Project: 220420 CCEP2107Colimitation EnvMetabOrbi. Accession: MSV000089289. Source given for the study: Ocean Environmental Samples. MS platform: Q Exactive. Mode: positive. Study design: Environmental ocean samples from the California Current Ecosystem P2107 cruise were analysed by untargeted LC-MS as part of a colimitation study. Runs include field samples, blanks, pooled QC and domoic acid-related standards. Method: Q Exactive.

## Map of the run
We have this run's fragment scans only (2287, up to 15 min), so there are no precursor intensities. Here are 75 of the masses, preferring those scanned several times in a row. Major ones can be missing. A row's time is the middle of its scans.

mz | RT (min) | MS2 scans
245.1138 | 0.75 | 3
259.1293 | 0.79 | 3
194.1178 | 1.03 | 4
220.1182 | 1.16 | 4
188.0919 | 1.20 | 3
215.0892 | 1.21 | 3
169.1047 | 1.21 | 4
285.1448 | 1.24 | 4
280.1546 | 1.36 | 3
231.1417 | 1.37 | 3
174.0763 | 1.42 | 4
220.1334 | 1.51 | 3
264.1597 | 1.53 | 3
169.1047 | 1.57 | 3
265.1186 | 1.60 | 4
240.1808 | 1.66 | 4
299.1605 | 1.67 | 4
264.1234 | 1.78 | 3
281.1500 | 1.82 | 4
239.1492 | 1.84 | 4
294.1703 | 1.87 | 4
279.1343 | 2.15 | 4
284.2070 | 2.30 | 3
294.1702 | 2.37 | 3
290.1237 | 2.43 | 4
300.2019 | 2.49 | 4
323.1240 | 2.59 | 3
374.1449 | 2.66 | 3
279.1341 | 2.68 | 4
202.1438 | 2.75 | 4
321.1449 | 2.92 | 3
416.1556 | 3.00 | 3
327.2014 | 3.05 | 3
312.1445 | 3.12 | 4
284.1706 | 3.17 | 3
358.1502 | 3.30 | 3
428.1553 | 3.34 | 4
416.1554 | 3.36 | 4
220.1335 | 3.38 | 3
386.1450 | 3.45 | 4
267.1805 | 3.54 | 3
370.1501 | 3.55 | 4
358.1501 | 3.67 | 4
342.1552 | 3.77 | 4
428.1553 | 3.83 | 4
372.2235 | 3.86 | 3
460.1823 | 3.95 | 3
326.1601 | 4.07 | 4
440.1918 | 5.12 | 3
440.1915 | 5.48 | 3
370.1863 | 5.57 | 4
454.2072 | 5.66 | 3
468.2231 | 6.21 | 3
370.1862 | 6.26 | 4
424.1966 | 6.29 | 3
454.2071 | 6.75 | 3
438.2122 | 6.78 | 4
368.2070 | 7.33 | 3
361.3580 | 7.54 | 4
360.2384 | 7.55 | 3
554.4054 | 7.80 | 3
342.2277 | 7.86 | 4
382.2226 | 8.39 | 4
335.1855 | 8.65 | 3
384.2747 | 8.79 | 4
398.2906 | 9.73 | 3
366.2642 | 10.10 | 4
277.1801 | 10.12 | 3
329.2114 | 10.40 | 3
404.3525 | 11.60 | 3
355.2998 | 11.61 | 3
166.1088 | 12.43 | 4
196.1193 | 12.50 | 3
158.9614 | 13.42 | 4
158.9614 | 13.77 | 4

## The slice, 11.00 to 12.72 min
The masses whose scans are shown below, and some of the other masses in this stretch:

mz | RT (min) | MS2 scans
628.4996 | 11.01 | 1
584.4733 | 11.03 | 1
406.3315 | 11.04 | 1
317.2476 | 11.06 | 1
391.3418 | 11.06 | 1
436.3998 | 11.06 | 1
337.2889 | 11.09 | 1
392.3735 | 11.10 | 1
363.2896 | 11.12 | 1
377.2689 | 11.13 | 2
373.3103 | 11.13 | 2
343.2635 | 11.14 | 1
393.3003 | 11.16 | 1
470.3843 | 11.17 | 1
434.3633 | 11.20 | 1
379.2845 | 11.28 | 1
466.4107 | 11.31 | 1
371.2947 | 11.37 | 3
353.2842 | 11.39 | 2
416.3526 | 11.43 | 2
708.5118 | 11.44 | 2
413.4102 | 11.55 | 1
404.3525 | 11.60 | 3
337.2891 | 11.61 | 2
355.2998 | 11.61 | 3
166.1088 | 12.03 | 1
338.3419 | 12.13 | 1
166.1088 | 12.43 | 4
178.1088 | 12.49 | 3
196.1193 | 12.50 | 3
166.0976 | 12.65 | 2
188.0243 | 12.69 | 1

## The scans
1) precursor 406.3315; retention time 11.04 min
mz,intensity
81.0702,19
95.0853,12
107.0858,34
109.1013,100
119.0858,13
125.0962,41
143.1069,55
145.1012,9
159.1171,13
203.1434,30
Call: Likely formula C25H40O3 ([M+NH4]+, ion C25H44NO3+). Confidence 0.86.
Peak assignments:
203.1434: C14H19O+
159.1171: C12H15+
145.1012: C11H13+
143.1069: C8H15O2+
125.0962: C8H13O+
119.0858: C9H11+
109.1013: C8H13+
107.0858: C8H11+
95.0853: C7H11+
81.0702: C6H9+

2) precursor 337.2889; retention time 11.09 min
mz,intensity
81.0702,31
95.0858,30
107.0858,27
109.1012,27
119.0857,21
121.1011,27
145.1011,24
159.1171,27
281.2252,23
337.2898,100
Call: Ion formula probably C25H37+. Confidence 0.77.
Peak assignments:
337.2898: precursor
159.1171: C12H15+ loss of C13H22
145.1011: C11H13+ loss of C14H24
121.1011: C9H13+
119.0857: C9H11+
109.1012: C8H13+
107.0858: C8H11+
95.0858: C7H11+
81.0702: C6H9+

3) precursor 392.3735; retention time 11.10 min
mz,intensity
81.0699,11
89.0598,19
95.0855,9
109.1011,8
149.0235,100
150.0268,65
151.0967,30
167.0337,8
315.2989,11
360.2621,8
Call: Ion formula probably C22H50NO4+. A better scan would help confirm this.

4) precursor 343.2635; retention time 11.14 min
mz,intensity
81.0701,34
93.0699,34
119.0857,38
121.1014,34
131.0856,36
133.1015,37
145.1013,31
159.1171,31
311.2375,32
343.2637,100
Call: Probably FA 22:6 methyl ester, C23H34O2, as [M+H]+. Confidence 0.74.
Peak assignments:
343.2637: precursor
311.2375: C22H31O+ loss of CH4O
159.1171: C12H15+ loss of C11H20O2
145.1013: C11H13+ loss of C12H22O2
133.1015: C10H13+
131.0856: C10H11+
121.1014: C9H13+
119.0857: C9H11+
93.0699: C7H9+
81.0701: C6H9+

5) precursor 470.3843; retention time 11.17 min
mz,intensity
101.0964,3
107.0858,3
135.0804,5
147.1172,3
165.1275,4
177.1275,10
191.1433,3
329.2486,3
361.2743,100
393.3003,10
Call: Ion formula probably C27H52NO5+. Some main peaks are unassigned, so the spectrum may be mixed.

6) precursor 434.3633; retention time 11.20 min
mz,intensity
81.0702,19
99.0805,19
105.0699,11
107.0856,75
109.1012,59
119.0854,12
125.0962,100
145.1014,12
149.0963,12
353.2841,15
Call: Ion formula C27H48NO3+; adduct and structure open. Confidence 1.00.
Peak assignments:
353.2841: C25H37O+
149.0963: C10H13O+
145.1014: C11H13+
125.0962: C8H13O+
119.0854: C9H11+
109.1012: C8H13+
107.0856: C8H11+
105.0699: C8H9+
99.0805: C6H11O+
81.0702: C6H9+

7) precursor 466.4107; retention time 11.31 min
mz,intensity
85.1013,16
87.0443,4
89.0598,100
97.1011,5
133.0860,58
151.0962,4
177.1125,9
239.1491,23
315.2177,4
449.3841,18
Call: Tentatively CCCCCCCCCCCCCCCOCCOCCOCCOCCOCCO or a related isomer (C25H52O6, [M+NH4]+). Confidence 0.53.
Peak assignments:
449.3841: C25H53O6+ loss of NH3
239.1491: C10H23O6+
151.0962: C6H15O4+
97.1011: C7H13+
87.0443: C4H7O2+
85.1013: C6H13+

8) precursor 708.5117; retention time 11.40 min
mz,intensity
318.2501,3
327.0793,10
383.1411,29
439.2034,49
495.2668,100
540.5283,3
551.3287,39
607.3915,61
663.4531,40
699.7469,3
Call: Precursor loses C2H7N to 663.4531. Formula candidates: C44H71NO4P+ 0.17.

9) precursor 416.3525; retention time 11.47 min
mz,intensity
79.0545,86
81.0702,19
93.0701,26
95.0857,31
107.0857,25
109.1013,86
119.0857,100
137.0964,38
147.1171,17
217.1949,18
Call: Ion formula C27H46NO2+; adduct and structure open. Confidence 1.00.
Peak assignments:
217.1949: C16H25+ loss of C11H21NO2
147.1171: C11H15+
137.0964: C9H13O+
119.0857: C9H11+
109.1013: C8H13+
107.0857: C8H11+
95.0857: C7H11+
93.0701: C7H9+
81.0702: C6H9+
79.0545: C6H7+

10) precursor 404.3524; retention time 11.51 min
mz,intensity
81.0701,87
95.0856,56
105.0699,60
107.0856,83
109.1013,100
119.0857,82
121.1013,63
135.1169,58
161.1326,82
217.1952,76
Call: Ion formula C26H46NO2+; adduct and structure open. Confidence 0.99.
Peak assignments:
217.1952: C16H25+ loss of C10H21NO2
161.1326: C12H17+
135.1169: C10H15+
121.1013: C9H13+
119.0857: C9H11+
109.1013: C8H13+
107.0856: C8H11+
105.0699: C8H9+
95.0856: C7H11+
81.0701: C6H9+

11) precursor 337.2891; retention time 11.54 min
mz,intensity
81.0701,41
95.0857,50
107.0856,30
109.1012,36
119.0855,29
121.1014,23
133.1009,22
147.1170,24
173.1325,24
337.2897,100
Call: Ion formula probably C25H37+. Confidence 0.77.
Peak assignments:
337.2897: precursor
173.1325: C13H17+ loss of C12H20
147.1170: C11H15+ loss of C14H22
133.1009: C10H13+
121.1014: C9H13+
119.0855: C9H11+
109.1012: C8H13+
107.0856: C8H11+
95.0857: C7H11+
81.0701: C6H9+

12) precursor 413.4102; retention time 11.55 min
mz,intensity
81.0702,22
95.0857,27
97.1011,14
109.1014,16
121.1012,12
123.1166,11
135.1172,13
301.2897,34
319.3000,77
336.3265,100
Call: Fragments with one fitting formula: 135.1172 C10H15+, 123.1166 C9H15+, 121.1012 C9H13+, 109.1014 C8H13+, 97.1011 C7H13+, 95.0857 C7H11+, 81.0702 C6H9+. Formula candidates: C25H53N2O2+ 0.28.

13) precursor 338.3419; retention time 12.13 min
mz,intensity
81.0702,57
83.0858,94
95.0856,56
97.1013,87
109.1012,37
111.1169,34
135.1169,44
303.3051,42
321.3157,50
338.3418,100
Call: Likely formula C22H43NO ([M+H]+, ion C22H44NO+). Confidence 0.97.
Peak assignments:
338.3418: precursor
321.3157: C22H41O+ loss of NH3
303.3051: C22H39+ loss of H2O + NH3
135.1169: C10H15+
111.1169: C8H15+
109.1012: C8H13+
97.1013: C7H13+
95.0856: C7H11+
83.0858: C6H11+
81.0702: C6H9+

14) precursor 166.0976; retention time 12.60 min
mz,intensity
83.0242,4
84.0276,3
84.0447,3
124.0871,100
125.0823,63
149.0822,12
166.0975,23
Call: Likely formula C8H11N3O ([M+H]+, ion C8H12N3O+). Confidence 0.87.
Peak assignments:
166.0975: precursor
124.0871: C6H10N3+ loss of C2H2O
Structure candidates for C8H11N3O [M+H]+, most likely first:
N-(2,5-dimethylpyrimidin-4-yl)acetamide, CC(=O)Nc1nc(C)ncc1C (in silico) 9%
CC(=O)Nc1cnc(C)nc1C (in silico) 4%
CC(=O)Nc1nc(C)cnc1C (in silico) 4%
something else 83%

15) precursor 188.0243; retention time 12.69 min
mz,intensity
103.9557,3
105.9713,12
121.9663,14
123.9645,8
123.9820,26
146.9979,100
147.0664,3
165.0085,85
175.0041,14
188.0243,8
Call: Likely iron adduct ion: FeC5H12N2O2+. Confidence 0.65.

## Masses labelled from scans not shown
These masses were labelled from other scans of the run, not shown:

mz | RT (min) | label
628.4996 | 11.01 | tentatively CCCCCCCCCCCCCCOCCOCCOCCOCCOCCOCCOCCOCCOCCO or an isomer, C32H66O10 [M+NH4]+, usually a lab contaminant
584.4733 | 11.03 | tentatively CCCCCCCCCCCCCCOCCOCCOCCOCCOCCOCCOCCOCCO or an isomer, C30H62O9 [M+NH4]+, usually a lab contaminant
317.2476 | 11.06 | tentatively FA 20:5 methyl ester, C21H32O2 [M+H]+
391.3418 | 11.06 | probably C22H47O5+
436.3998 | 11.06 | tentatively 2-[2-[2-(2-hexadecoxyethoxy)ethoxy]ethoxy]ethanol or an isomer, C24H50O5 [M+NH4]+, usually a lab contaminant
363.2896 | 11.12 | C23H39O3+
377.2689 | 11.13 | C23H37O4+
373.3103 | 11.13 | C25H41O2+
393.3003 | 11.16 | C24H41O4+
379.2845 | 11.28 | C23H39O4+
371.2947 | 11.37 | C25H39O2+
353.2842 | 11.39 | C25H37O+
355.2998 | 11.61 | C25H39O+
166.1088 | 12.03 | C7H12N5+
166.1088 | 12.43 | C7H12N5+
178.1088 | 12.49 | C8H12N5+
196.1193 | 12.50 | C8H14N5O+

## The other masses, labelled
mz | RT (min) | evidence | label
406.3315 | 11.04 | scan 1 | probably C25H40O3 [M+NH4]+
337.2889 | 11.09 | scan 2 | tentatively C25H37+
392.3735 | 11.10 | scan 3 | tentatively C22H50NO4+
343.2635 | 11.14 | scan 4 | likely FA 22:6 methyl ester, C23H34O2 [M+H]+
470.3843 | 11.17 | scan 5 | tentatively C27H52NO5+ (the spectrum may be mixed)
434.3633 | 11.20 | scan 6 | C27H48NO3+
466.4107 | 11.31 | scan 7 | tentatively CCCCCCCCCCCCCCCOCCOCCOCCOCCOCCO or an isomer, C25H52O6 [M+NH4]+, usually a lab contaminant
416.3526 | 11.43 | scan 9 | C27H46NO2+
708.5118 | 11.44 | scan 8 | unknown
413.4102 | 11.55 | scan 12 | unknown
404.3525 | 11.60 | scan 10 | C26H46NO2+
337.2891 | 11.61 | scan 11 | tentatively C25H37+
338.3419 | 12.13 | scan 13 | probably C22H43NO [M+H]+
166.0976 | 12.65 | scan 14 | probably C8H11N3O [M+H]+
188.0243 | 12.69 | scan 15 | probably an iron adduct ion